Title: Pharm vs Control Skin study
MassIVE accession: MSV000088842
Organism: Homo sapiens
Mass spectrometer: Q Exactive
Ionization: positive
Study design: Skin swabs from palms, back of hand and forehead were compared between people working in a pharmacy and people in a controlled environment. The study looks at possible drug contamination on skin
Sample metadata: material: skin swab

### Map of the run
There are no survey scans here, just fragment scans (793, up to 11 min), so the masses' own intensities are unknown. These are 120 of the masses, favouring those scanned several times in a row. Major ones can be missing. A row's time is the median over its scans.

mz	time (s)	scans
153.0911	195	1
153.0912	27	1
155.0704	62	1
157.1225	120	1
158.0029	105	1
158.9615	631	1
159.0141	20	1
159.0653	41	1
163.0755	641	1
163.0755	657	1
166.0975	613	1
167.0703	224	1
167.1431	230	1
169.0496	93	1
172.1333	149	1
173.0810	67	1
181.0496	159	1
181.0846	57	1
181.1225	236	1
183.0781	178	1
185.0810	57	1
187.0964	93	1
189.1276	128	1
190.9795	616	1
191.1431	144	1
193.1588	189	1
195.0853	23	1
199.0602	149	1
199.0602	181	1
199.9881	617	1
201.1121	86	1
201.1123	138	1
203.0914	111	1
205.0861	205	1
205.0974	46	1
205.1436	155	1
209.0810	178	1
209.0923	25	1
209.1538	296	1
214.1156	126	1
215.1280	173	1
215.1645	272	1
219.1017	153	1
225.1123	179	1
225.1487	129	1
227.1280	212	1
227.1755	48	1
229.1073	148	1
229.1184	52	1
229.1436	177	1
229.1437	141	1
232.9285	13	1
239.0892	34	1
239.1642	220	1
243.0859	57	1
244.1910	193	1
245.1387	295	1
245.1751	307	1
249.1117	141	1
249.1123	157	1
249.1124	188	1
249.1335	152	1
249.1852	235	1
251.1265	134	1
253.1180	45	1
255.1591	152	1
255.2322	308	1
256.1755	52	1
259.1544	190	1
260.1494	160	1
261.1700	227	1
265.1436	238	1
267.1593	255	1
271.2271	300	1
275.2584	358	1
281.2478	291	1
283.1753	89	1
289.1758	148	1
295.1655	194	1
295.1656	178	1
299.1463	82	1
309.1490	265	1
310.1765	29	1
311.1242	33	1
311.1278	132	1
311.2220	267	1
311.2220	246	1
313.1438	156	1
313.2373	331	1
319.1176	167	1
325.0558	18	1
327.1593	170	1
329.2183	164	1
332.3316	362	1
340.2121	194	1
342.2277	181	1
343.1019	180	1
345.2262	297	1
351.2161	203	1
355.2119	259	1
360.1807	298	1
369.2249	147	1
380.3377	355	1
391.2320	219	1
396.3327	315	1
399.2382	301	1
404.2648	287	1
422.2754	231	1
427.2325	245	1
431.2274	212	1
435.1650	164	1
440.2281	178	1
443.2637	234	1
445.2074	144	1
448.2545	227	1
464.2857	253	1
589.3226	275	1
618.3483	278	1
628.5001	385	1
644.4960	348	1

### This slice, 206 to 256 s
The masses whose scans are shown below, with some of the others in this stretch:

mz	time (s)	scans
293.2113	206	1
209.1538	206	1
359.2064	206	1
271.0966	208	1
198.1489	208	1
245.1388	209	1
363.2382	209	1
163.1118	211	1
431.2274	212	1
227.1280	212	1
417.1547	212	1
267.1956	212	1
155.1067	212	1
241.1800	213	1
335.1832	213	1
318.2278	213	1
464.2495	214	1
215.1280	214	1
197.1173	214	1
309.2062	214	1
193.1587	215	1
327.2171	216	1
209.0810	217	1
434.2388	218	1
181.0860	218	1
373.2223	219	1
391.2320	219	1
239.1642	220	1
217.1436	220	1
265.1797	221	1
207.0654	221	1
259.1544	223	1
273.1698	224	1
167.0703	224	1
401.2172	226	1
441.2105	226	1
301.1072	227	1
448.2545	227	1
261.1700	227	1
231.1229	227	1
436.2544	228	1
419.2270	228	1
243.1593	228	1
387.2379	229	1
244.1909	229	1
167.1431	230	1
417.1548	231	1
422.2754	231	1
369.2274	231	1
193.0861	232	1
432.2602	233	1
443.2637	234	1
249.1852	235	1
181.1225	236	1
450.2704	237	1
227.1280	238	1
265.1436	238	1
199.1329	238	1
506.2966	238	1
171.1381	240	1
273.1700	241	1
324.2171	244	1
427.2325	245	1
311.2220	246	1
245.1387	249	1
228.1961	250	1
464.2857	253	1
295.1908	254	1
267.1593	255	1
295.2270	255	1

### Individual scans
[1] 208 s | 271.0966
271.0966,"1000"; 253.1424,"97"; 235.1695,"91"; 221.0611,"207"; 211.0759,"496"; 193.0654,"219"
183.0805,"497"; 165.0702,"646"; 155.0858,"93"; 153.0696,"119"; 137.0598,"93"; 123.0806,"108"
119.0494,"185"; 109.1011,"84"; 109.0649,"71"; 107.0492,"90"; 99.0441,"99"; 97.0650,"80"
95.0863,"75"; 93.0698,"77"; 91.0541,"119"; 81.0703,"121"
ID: Ion C16H15O4+, likely [M+H]+ of C16H14O4; structure open. Confidence 0.91. Likely class: Stilbenes.
Structure candidates for C16H14O4 [M+H]+, most likely first: COc1cc(C=Cc2ccc(O)c(C=O)c2)ccc1O 12%; COc1cc(C=Cc2ccc(O)cc2)cc(C=O)c1O (in silico) 5%; none of these 83%
Annotated peaks: 271.0966 precursor; 211.0759 C14H11O2+; 193.0654 C14H9O+; 183.0805 C13H11O+; 165.0702 C13H9+; 155.0858 C12H11+; 153.0696 C12H9+; 137.0598 C8H9O2+; 123.0806 C8H11O+; 119.0494 C8H7O+; 109.0649 C7H9O+; 107.0492 C7H7O+; 99.0441 C5H7O2+; 97.0650 C6H9O+; 93.0698 C7H9+; 91.0541 C7H7+; 81.0703 C6H9+

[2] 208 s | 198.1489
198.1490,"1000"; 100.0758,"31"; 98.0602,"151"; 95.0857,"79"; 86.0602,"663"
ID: The ion is C11H20NO2+. Confidence 1.00.
Annotated peaks: 198.1490 precursor; 100.0758 C5H10NO+; 98.0602 C5H8NO+; 95.0857 C7H11+; 86.0602 C4H8NO+

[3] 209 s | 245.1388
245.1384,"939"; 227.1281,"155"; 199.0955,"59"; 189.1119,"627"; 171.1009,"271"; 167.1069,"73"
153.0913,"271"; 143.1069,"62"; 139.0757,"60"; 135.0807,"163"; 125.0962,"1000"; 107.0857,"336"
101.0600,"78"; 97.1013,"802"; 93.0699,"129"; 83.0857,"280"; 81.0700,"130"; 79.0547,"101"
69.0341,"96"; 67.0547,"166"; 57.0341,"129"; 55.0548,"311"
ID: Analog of Diethyl 2-methyl-3-oxosuccinate (CCOC(=O)C(=O)C(C)C(=O)OCC); mass difference +42.0470, +C3H6. Ion C12H21O5+, neutral C12H20O5. The formula is firmer than the structure.
Annotated peaks: 245.1384 precursor; 189.1119 C9H17O4+; 171.1009 C9H15O3+; 153.0913 C9H13O2+; 135.0807 C9H11O+; 125.0962 C8H13O+; 107.0857 C8H11+; 97.1013 C7H13+; 93.0699 C7H9+; 83.0857 C6H11+; 81.0700 C6H9+; 79.0547 C6H7+; 69.0341 C4H5O+; 67.0547 C5H7+; 57.0341 C3H5O+; 55.0548 C4H7+

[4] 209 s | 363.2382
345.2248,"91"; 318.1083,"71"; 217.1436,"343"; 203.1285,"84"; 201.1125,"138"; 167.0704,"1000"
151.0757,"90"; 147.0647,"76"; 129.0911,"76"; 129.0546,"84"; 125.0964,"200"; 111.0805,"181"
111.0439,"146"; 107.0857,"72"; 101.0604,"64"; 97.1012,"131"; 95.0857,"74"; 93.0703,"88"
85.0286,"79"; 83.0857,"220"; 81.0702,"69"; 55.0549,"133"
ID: Ion C18H35O7+, likely [M+H]+ of C18H34O7; structure open. Confidence 0.95.
Annotated peaks: 217.1436 C11H21O4+; 203.1285 C10H19O4+; 201.1125 C10H17O4+; 167.0704 C9H11O3+; 151.0757 C9H11O2+; 147.0647 C6H11O4+; 129.0911 C7H13O2+; 129.0546 C6H9O3+; 125.0964 C8H13O+; 111.0805 C7H11O+; 111.0439 C6H7O2+; 107.0857 C8H11+; 101.0604 C5H9O2+; 97.1012 C7H13+; 95.0857 C7H11+; 93.0703 C7H9+; 85.0286 C4H5O2+; 83.0857 C6H11+; 81.0702 C6H9+; 55.0549 C4H7+

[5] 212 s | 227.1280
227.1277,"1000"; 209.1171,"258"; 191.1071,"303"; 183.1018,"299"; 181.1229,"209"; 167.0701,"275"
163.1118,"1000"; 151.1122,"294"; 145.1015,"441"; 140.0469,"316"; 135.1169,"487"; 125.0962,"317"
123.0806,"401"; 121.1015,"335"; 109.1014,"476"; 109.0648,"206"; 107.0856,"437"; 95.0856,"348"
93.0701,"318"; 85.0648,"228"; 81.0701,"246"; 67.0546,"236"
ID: The ion is C12H19O4+. Confidence 1.00.
Annotated peaks: 227.1277 precursor; 209.1171 C12H17O3+; 191.1071 C12H15O2+; 183.1018 C10H15O3+; 181.1229 C11H17O2+; 167.0701 C9H11O3+; 163.1118 C11H15O+; 151.1122 C10H15O+; 145.1015 C11H13+; 140.0469 C7H8O3+•; 135.1169 C10H15+; 125.0962 C8H13O+; 123.0806 C8H11O+; 121.1015 C9H13+; 109.1014 C8H13+; 109.0648 C7H9O+; 107.0856 C8H11+; 95.0856 C7H11+; 93.0701 C7H9+; 85.0648 C5H9O+; 81.0701 C6H9+; 67.0546 C5H7+

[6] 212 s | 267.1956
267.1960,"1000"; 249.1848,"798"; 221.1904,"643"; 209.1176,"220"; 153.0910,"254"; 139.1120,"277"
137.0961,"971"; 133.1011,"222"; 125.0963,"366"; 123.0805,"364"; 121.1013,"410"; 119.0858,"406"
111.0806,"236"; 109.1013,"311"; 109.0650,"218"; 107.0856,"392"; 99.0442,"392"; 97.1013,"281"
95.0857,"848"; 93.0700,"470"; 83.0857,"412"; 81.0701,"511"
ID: Ion C16H27O3+, likely [M+H]+ of C16H26O3; structure open. Confidence 0.79.
Structure candidates for C16H26O3 [M+H]+, most likely first: 9-(5-propylfuran-2-yl)nonanoic acid, CCCc1ccc(CCCCCCCCC(=O)O)o1 12%; 5-Butyl-2-furanoctanoic acid, CCCCc1ccc(CCCCCCCC(=O)O)o1 12%; none of these 76%
Annotated peaks: 267.1960 precursor; 249.1848 C16H25O2+; 221.1904 C15H25O+; 209.1176 C12H17O3+; 153.0910 C9H13O2+; 139.1120 C9H15O+; 137.0961 C9H13O+; 133.1011 C10H13+; 125.0963 C8H13O+; 123.0805 C8H11O+; 121.1013 C9H13+; 119.0858 C9H11+; 111.0806 C7H11O+; 109.1013 C8H13+; 109.0650 C7H9O+; 107.0856 C8H11+; 99.0442 C5H7O2+; 97.1013 C7H13+; 95.0857 C7H11+; 93.0700 C7H9+; 83.0857 C6H11+; 81.0701 C6H9+

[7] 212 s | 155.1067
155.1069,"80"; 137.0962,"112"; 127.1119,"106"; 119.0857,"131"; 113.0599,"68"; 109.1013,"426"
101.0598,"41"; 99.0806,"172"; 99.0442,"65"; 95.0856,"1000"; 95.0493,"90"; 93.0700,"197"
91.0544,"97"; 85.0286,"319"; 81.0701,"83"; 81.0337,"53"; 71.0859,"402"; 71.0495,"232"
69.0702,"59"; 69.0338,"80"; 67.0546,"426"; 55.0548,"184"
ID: The ion is C9H15O2+. Confidence 1.00.
Annotated peaks: 155.1069 precursor; 137.0962 C9H13O+; 127.1119 C8H15O+; 119.0857 C9H11+; 113.0599 C6H9O2+; 109.1013 C8H13+; 101.0598 C5H9O2+; 99.0806 C6H11O+; 99.0442 C5H7O2+; 95.0856 C7H11+; 95.0493 C6H7O+; 93.0700 C7H9+; 91.0544 C7H7+; 85.0286 C4H5O2+; 81.0701 C6H9+; 81.0337 C5H5O+; 71.0859 C5H11+; 71.0495 C4H7O+; 69.0702 C5H9+; 69.0338 C4H5O+; 67.0546 C5H7+; 55.0548 C4H7+

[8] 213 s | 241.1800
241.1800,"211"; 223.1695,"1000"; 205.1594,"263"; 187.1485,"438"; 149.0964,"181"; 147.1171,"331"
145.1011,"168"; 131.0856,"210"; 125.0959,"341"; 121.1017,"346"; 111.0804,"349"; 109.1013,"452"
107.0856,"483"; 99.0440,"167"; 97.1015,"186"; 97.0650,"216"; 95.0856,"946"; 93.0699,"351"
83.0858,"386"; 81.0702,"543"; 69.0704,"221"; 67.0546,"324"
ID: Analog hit: FA 18:2;O3 | [M+H-H2O]+ | delta -70.0419 | -C4H6O. That gives C14H25O3+. Treat the relationship as a lead only.
Annotated peaks: 241.1800 precursor; 223.1695 C14H23O2+; 205.1594 C14H21O+; 187.1485 C14H19+; 147.1171 C11H15+; 145.1011 C11H13+; 131.0856 C10H11+; 125.0959 C8H13O+; 121.1017 C9H13+; 111.0804 C7H11O+; 109.1013 C8H13+; 107.0856 C8H11+; 97.1015 C7H13+; 97.0650 C6H9O+; 95.0856 C7H11+; 93.0699 C7H9+; 83.0858 C6H11+; 81.0702 C6H9+; 69.0704 C5H9+; 67.0546 C5H7+

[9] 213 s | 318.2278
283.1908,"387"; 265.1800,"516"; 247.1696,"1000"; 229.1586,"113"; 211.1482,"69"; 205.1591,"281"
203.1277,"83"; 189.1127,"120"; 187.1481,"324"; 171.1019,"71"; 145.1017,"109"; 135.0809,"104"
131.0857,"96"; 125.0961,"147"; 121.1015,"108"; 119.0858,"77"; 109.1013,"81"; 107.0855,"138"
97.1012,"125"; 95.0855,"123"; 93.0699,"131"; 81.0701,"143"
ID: The ion is C16H32NO5+. Confidence 0.99.
Annotated peaks: 283.1908 C16H27O4+; 265.1800 C16H25O3+; 247.1696 C16H23O2+; 229.1586 C16H21O+; 205.1591 C14H21O+; 203.1277 C10H19O4+; 189.1127 C9H17O4+; 187.1481 C14H19+; 171.1019 C9H15O3+; 145.1017 C11H13+; 135.0809 C9H11O+; 131.0857 C10H11+; 125.0961 C8H13O+; 121.1015 C9H13+; 119.0858 C9H11+; 109.1013 C8H13+; 107.0855 C8H11+; 97.1012 C7H13+; 95.0855 C7H11+; 93.0699 C7H9+; 81.0701 C6H9+

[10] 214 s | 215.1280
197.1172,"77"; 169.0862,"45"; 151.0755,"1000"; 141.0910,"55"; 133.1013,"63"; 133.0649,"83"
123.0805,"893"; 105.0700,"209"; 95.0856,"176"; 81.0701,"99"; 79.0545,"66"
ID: The ion is C11H19O4+. Confidence 1.00.
Annotated peaks: 197.1172 C11H17O3+; 169.0862 C9H13O3+; 151.0755 C9H11O2+; 141.0910 C8H13O2+; 133.1013 C10H13+; 133.0649 C9H9O+; 123.0805 C8H11O+; 105.0700 C8H9+; 95.0856 C7H11+; 81.0701 C6H9+; 79.0545 C6H7+

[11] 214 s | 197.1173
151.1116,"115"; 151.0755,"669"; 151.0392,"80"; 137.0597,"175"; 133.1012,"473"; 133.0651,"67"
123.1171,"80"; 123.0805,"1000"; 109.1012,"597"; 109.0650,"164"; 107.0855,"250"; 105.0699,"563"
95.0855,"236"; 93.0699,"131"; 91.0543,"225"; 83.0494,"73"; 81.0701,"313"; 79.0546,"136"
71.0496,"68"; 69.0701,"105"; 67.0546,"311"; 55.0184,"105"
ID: The ion is C11H17O3+. Confidence 1.00.
Annotated peaks: 151.1116 C10H15O+; 151.0755 C9H11O2+; 137.0597 C8H9O2+; 133.1012 C10H13+; 133.0651 C9H9O+; 123.1171 C9H15+; 123.0805 C8H11O+; 109.1012 C8H13+; 109.0650 C7H9O+; 107.0855 C8H11+; 105.0699 C8H9+; 95.0855 C7H11+; 93.0699 C7H9+; 91.0543 C7H7+; 83.0494 C5H7O+; 81.0701 C6H9+; 79.0546 C6H7+; 71.0496 C4H7O+; 69.0701 C5H9+; 67.0546 C5H7+; 55.0184 C3H3O+

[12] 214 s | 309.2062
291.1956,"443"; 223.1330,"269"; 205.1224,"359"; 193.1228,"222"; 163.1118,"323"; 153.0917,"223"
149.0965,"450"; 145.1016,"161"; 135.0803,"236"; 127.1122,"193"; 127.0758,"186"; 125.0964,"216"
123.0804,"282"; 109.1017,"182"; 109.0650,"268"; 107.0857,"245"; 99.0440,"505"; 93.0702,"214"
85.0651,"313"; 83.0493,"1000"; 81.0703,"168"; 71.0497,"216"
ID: The ion is C18H29O4+. Confidence 0.99.
Annotated peaks: 291.1956 C18H27O3+; 223.1330 C13H19O3+; 205.1224 C13H17O2+; 193.1228 C12H17O2+; 163.1118 C11H15O+; 153.0917 C9H13O2+; 149.0965 C10H13O+; 145.1016 C11H13+; 135.0803 C9H11O+; 127.1122 C8H15O+; 127.0758 C7H11O2+; 125.0964 C8H13O+; 123.0804 C8H11O+; 109.1017 C8H13+; 109.0650 C7H9O+; 107.0857 C8H11+; 99.0440 C5H7O2+; 93.0702 C7H9+; 85.0651 C5H9O+; 83.0493 C5H7O+; 81.0703 C6H9+; 71.0497 C4H7O+

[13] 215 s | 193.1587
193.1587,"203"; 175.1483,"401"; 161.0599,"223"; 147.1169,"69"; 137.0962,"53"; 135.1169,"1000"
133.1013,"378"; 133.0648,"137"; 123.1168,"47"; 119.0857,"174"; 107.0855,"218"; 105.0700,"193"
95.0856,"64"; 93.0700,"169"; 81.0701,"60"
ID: Ion C13H21O+, likely [M+H]+ of C13H20O; structure open. Confidence 0.79.
Structure candidates for C13H20O [M+H]+, most likely first: Ionone, CC(=O)C=CC1C(C)=CCCC1(C)C 7%; 1-(3-methyl-6-prop-1-en-2-ylcyclohex-2-en-1-yl)propan-2-one, C=C(C)C1CCC(C)=CC1CC(C)=O 5%; pseudoionone, CC(=O)C=CC=C(C)CCC=C(C)C 4%; none of these 84%
Annotated peaks: 193.1587 precursor; 175.1483 C13H19+; 147.1169 C11H15+; 137.0962 C9H13O+; 135.1169 C10H15+; 133.1013 C10H13+; 123.1168 C9H15+; 119.0857 C9H11+; 107.0855 C8H11+; 105.0700 C8H9+; 95.0856 C7H11+; 93.0700 C7H9+; 81.0701 C6H9+

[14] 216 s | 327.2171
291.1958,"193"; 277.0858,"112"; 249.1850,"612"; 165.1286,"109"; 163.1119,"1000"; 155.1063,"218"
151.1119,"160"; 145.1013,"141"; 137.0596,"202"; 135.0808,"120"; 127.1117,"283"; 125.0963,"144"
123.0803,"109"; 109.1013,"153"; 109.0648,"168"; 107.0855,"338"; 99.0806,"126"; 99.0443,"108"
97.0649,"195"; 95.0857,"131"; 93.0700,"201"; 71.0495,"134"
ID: The ion is C18H31O5+. Confidence 0.98.
Annotated peaks: 291.1958 C18H27O3+; 249.1850 C16H25O2+; 163.1119 C11H15O+; 155.1063 C9H15O2+; 151.1119 C10H15O+; 145.1013 C11H13+; 137.0596 C8H9O2+; 135.0808 C9H11O+; 127.1117 C8H15O+; 125.0963 C8H13O+; 123.0803 C8H11O+; 109.1013 C8H13+; 109.0648 C7H9O+; 107.0855 C8H11+; 99.0806 C6H11O+; 99.0443 C5H7O2+; 97.0649 C6H9O+; 95.0857 C7H11+; 93.0700 C7H9+; 71.0495 C4H7O+

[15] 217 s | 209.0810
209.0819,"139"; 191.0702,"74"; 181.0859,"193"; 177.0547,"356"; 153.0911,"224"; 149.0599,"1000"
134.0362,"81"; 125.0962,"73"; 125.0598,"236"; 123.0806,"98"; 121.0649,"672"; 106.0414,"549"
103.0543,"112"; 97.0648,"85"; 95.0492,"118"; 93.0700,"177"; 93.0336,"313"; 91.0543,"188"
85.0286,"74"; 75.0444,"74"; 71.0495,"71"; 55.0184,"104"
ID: The ion is C11H13O4+. Confidence 1.00.
Annotated peaks: 209.0819 precursor; 191.0702 C11H11O3+; 181.0859 C10H13O3+; 177.0547 C10H9O3+; 153.0911 C9H13O2+; 149.0599 C9H9O2+; 125.0962 C8H13O+; 125.0598 C7H9O2+; 123.0806 C8H11O+; 121.0649 C8H9O+; 106.0414 C7H6O+•; 103.0543 C8H7+; 97.0648 C6H9O+; 95.0492 C6H7O+; 93.0700 C7H9+; 93.0336 C6H5O+; 91.0543 C7H7+; 85.0286 C4H5O2+; 75.0444 C3H7O2+; 71.0495 C4H7O+; 55.0184 C3H3O+

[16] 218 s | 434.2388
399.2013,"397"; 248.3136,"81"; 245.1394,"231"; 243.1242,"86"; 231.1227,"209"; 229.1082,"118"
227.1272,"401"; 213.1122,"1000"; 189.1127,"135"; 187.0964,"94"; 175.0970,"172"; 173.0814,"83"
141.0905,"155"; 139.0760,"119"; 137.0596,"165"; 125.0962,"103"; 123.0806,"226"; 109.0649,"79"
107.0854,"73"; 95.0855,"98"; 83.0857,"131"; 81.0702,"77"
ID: Ion C20H36NO9+, likely [M+NH4]+ of C20H32O9; structure open. Confidence 0.95.
Annotated peaks: 399.2013 C20H31O8+; 245.1394 C12H21O5+; 231.1227 C11H19O5+; 229.1082 C11H17O5+; 227.1272 C12H19O4+; 213.1122 C11H17O4+; 189.1127 C9H17O4+; 187.0964 C9H15O4+; 175.0970 C8H15O4+; 173.0814 C8H13O4+; 141.0905 C8H13O2+; 139.0760 C8H11O2+; 137.0596 C8H9O2+; 125.0962 C8H13O+; 123.0806 C8H11O+; 109.0649 C7H9O+; 107.0854 C8H11+; 95.0855 C7H11+; 83.0857 C6H11+; 81.0702 C6H9+

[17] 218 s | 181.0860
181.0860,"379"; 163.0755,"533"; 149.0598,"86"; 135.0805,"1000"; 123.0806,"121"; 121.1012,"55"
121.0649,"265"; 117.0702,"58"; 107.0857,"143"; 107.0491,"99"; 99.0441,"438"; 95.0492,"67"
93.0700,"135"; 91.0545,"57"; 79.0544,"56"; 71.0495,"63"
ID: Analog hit: Phloroglucinol | Oc1cc(O)cc(O)c1 | [M+H]+ | delta +54.0470 | +C4H6. Ion C10H13O3+, neutral C10H12O3. Treat the relationship as a lead only.
Annotated peaks: 181.0860 precursor; 163.0755 C10H11O2+; 135.0805 C9H11O+; 121.0649 C8H9O+; 107.0857 C8H11+; 99.0441 C5H7O2+; 71.0495 C4H7O+

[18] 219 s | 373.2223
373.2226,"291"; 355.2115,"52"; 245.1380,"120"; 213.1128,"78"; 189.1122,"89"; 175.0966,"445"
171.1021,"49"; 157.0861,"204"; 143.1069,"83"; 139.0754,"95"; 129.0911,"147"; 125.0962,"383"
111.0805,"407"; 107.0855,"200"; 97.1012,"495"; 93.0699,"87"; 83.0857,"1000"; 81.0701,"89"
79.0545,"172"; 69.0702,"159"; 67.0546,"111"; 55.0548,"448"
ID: Ion formula probably C19H33O7+. Confidence 0.88.
Annotated peaks: 373.2226 precursor; 355.2115 C19H31O6+; 245.1380 C12H21O5+; 213.1128 C11H17O4+; 189.1122 C9H17O4+; 175.0966 C8H15O4+; 171.1021 C9H15O3+; 157.0861 C8H13O3+; 143.1069 C8H15O2+; 139.0754 C8H11O2+; 129.0911 C7H13O2+; 125.0962 C8H13O+; 111.0805 C7H11O+; 107.0855 C8H11+; 97.1012 C7H13+; 93.0699 C7H9+; 83.0857 C6H11+; 81.0701 C6H9+; 79.0545 C6H7+; 69.0702 C5H9+; 67.0546 C5H7+; 55.0548 C4H7+

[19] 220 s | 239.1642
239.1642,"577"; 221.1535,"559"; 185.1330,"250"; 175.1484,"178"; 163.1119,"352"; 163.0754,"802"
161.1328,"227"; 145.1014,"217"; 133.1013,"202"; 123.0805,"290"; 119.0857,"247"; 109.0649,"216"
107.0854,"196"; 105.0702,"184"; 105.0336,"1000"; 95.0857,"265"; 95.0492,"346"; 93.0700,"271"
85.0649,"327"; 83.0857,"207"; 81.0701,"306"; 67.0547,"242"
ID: Ion C14H23O3+, likely [M+H]+ of C14H22O3; structure open. Confidence 0.79.
Annotated peaks: 239.1642 precursor; 221.1535 C14H21O2+; 185.1330 C14H17+; 175.1484 C13H19+; 163.1119 C11H15O+; 161.1328 C12H17+; 145.1014 C11H13+; 133.1013 C10H13+; 123.0805 C8H11O+; 119.0857 C9H11+; 109.0649 C7H9O+; 107.0854 C8H11+; 105.0702 C8H9+; 105.0336 C7H5O+; 95.0857 C7H11+; 95.0492 C6H7O+; 93.0700 C7H9+; 85.0649 C5H9O+; 83.0857 C6H11+; 81.0701 C6H9+; 67.0547 C5H7+

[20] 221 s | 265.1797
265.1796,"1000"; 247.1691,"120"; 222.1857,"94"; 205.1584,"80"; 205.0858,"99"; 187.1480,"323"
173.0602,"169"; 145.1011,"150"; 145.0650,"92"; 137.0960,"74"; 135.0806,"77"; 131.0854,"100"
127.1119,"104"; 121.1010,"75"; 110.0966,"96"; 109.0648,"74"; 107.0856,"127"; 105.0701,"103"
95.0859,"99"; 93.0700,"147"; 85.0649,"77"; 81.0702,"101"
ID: The ion is C16H25O3+. Confidence 0.98.
Annotated peaks: 265.1796 precursor; 247.1691 C16H23O2+; 205.1584 C14H21O+; 187.1480 C14H19+; 145.1011 C11H13+; 145.0650 C10H9O+; 137.0960 C9H13O+; 135.0806 C9H11O+; 131.0854 C10H11+; 127.1119 C8H15O+; 121.1010 C9H13+; 109.0648 C7H9O+; 107.0856 C8H11+; 105.0701 C8H9+; 95.0859 C7H11+; 93.0700 C7H9+; 85.0649 C5H9O+; 81.0702 C6H9+

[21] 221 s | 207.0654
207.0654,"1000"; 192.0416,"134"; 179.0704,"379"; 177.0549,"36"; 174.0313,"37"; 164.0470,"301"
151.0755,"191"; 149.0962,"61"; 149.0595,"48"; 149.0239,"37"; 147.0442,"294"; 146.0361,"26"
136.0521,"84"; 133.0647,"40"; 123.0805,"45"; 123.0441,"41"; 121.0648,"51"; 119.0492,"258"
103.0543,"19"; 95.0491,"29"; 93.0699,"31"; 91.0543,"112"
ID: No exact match. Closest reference: 3,4-Dimethoxycinnamic acid, COc1ccc(C=CC(=O)O)cc1OC ([M+H-H2O]+ 191.0703), shifted by +15.9949 (+O). Ion formula C11H11O4+. The scaffold is a hypothesis.
Annotated peaks: 207.0654 precursor; 192.0416 C10H8O4+•; 179.0704 C10H11O3+; 177.0549 C10H9O3+; 164.0470 C9H8O3+•; 151.0755 C9H11O2+; 149.0595 C9H9O2+; 149.0239 C8H5O3+; 147.0442 C9H7O2+; 136.0521 C8H8O2+•; 133.0647 C9H9O+; 123.0441 C7H7O2+; 121.0648 C8H9O+; 119.0492 C8H7O+; 103.0543 C8H7+; 95.0491 C6H7O+; 91.0543 C7H7+

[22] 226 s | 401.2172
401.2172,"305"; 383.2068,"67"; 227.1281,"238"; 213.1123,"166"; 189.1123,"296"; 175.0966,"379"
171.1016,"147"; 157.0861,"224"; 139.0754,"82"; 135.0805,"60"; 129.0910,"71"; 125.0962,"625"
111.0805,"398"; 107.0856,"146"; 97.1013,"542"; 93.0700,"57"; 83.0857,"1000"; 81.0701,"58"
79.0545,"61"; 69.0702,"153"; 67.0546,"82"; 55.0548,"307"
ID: Ion formula probably C20H33O8+. Possibly formed in the source. Confidence 0.70.
Annotated peaks: 401.2172 precursor; 383.2068 C20H31O7+; 227.1281 C12H19O4+; 213.1123 C11H17O4+; 189.1123 C9H17O4+; 175.0966 C8H15O4+; 171.1016 C9H15O3+; 157.0861 C8H13O3+; 139.0754 C8H11O2+; 135.0805 C9H11O+; 129.0910 C7H13O2+; 125.0962 C8H13O+; 111.0805 C7H11O+; 107.0856 C8H11+; 97.1013 C7H13+; 93.0700 C7H9+; 83.0857 C6H11+; 81.0701 C6H9+; 79.0545 C6H7+; 69.0702 C5H9+; 67.0546 C5H7+; 55.0548 C4H7+

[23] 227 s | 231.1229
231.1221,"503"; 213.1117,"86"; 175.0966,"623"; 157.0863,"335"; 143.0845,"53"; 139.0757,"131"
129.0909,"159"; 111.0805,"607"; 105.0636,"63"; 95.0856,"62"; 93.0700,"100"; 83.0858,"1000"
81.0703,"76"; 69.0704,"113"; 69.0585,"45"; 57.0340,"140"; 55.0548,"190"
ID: The ion is C11H19O5+. Confidence 0.99.
Annotated peaks: 231.1221 precursor; 213.1117 C11H17O4+; 175.0966 C8H15O4+; 157.0863 C8H13O3+; 139.0757 C8H11O2+; 129.0909 C7H13O2+; 111.0805 C7H11O+; 95.0856 C7H11+; 93.0700 C7H9+; 83.0858 C6H11+; 81.0703 C6H9+; 69.0704 C5H9+; 57.0340 C3H5O+; 55.0548 C4H7+

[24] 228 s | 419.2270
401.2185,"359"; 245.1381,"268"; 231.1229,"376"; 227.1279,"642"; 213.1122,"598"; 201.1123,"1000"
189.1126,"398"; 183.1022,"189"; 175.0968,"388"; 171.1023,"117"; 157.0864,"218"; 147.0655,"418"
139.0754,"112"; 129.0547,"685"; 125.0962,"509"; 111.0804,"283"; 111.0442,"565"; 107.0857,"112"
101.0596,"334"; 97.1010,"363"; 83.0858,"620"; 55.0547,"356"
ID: Tentatively (AA-BD)2 linear, O=C(O)CCCCC(=O)OCCCCOC(=O)CCCCC(=O)OCCCCO or a related isomer (C20H34O9, [M+H]+). Confidence 0.55.
Structure candidates for C20H34O9 [M+H]+, most likely first: (AA-BD)2 linear, O=C(O)CCCCC(=O)OCCCCOC(=O)CCCCC(=O)OCCCCO 30%; none of these 70%
Annotated peaks: 401.2185 C20H33O8+; 245.1381 C12H21O5+; 231.1229 C11H19O5+; 227.1279 C12H19O4+; 213.1122 C11H17O4+; 201.1123 C10H17O4+; 189.1126 C9H17O4+; 183.1022 C10H15O3+; 175.0968 C8H15O4+; 171.1023 C9H15O3+; 157.0864 C8H13O3+; 147.0655 C6H11O4+; 139.0754 C8H11O2+; 129.0547 C6H9O3+; 125.0962 C8H13O+; 111.0804 C7H11O+; 111.0442 C6H7O2+; 107.0857 C8H11+; 101.0596 C5H9O2+; 97.1010 C7H13+; 83.0858 C6H11+; 55.0547 C4H7+

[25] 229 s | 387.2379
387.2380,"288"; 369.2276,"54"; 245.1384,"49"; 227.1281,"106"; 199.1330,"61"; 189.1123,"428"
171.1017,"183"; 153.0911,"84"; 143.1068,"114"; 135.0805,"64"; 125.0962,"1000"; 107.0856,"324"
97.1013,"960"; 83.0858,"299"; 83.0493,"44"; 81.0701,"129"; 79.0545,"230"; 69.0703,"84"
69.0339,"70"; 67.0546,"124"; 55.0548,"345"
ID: The ion is C20H35O7+. Confidence 1.00.
Annotated peaks: 387.2380 precursor; 369.2276 C20H33O6+; 245.1384 C12H21O5+; 227.1281 C12H19O4+; 199.1330 C11H19O3+; 189.1123 C9H17O4+; 171.1017 C9H15O3+; 153.0911 C9H13O2+; 143.1068 C8H15O2+; 135.0805 C9H11O+; 125.0962 C8H13O+; 107.0856 C8H11+; 97.1013 C7H13+; 83.0858 C6H11+; 83.0493 C5H7O+; 81.0701 C6H9+; 79.0545 C6H7+; 69.0703 C5H9+; 69.0339 C4H5O+; 67.0546 C5H7+; 55.0548 C4H7+

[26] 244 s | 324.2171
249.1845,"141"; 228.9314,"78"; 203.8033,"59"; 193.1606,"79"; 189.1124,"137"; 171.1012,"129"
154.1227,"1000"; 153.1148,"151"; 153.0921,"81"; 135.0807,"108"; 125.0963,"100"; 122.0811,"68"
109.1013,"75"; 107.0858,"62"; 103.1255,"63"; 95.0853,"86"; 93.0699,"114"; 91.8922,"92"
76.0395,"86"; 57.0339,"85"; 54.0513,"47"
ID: The ion is C18H30NO4+. Confidence 1.00.
Annotated peaks: 249.1845 C16H25O2+; 189.1124 C9H17O4+; 171.1012 C9H15O3+; 154.1227 C9H16NO+; 153.0921 C9H13O2+; 135.0807 C9H11O+; 125.0963 C8H13O+; 122.0811 C4H12NO3+; 109.1013 C8H13+; 107.0858 C8H11+; 95.0853 C7H11+; 93.0699 C7H9+; 76.0395 C2H6NO2+; 57.0339 C3H5O+

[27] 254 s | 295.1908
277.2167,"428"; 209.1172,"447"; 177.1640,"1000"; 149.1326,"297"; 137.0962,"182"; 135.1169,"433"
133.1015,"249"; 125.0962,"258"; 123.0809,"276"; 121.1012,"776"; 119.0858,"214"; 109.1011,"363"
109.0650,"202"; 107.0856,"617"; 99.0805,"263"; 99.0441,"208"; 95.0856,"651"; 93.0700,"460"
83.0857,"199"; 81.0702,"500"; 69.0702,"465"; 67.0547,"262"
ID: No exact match. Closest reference: FA 18:3;O2 ([M+H-H2O]+ 293.2111), shifted by +1.9793 (+O -CH2). That gives C17H27O4+. The scaffold is a hypothesis.
Annotated peaks: 137.0962 C9H13O+; 135.1169 C10H15+; 133.1015 C10H13+; 125.0962 C8H13O+; 123.0809 C8H11O+; 121.1012 C9H13+; 119.0858 C9H11+; 109.1011 C8H13+; 109.0650 C7H9O+; 107.0856 C8H11+; 99.0805 C6H11O+; 99.0441 C5H7O2+; 95.0856 C7H11+; 93.0700 C7H9+; 83.0857 C6H11+; 81.0702 C6H9+; 69.0702 C5H9+; 67.0547 C5H7+

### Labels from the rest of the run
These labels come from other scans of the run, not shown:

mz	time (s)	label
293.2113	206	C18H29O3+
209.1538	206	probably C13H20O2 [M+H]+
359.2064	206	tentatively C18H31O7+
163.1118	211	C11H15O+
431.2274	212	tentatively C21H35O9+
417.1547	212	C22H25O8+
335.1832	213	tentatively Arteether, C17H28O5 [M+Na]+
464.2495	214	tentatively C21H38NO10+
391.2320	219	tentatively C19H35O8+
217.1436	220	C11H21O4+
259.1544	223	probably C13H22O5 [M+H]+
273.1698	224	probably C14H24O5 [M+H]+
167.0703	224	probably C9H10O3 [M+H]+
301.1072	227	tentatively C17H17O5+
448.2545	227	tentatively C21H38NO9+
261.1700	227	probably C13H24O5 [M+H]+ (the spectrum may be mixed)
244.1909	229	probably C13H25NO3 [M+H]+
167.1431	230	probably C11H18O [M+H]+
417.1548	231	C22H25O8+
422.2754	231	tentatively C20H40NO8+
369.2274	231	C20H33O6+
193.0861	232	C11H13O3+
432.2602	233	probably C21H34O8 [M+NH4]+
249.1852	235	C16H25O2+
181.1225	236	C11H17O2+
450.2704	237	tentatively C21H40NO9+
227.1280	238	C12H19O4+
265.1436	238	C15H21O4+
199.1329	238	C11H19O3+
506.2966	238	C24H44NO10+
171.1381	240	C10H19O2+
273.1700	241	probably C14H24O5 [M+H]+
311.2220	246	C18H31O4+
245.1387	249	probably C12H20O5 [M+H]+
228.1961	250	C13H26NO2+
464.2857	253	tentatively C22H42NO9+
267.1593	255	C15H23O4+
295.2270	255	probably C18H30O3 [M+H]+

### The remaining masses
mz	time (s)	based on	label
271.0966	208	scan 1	probably C16H14O4 [M+H]+
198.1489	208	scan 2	C11H20NO2+
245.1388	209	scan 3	C12H21O5+
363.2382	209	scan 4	probably C18H34O7 [M+H]+
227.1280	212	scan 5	C12H19O4+
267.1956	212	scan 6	probably C16H26O3 [M+H]+
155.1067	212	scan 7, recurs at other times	C9H15O2+ (perhaps background, or a peak's tail)
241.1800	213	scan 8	C14H25O3+
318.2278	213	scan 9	C16H32NO5+
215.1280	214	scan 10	C11H19O4+
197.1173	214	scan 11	C11H17O3+
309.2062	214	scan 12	C18H29O4+
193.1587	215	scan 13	probably C13H20O [M+H]+
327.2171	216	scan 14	C18H31O5+
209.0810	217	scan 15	C11H13O4+
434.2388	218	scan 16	probably C20H32O9 [M+NH4]+
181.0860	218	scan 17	probably C10H12O3 [M+H]+
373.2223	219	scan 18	tentatively C19H33O7+
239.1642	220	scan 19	probably C14H22O3 [M+H]+
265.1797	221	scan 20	C16H25O3+
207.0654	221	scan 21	C11H11O4+
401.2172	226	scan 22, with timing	probably [M+H-H2O]+ of the molecule that gives 419.2270 (tentatively (AA-BD)2 linear or an isomer), usually a lab contaminant
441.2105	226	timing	probably [M+Na]+ of the molecule that gives 419.2270 (tentatively (AA-BD)2 linear or an isomer), usually a lab contaminant
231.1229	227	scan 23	C11H19O5+
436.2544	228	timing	probably [M+NH4]+ of the molecule that gives 419.2270 (tentatively (AA-BD)2 linear or an isomer), usually a lab contaminant
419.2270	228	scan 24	tentatively (AA-BD)2 linear or an isomer, C20H34O9 [M+H]+, usually a lab contaminant
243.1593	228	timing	probably [M+H-H2O]+ of the molecule that gives 261.1700 (C13H24O5)
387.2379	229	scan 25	C20H35O7+
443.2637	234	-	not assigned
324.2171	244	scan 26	C18H30NO4+
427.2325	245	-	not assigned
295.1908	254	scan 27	C17H27O4+

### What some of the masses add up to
- At 227 s, 2 masses probably come from one molecule, C13H24O5: 261.1700 [M+H]+ and 243.1593 [M+H-H2O]+.
- At 228 s, 4 masses probably come from one molecule, tentatively (AA-BD)2 linear or an isomer (C20H34O9), usually a lab contaminant: 419.2270 [M+H]+, 441.2105 [M+Na]+, 436.2544 [M+NH4]+ and 401.2172 [M+H-H2O]+.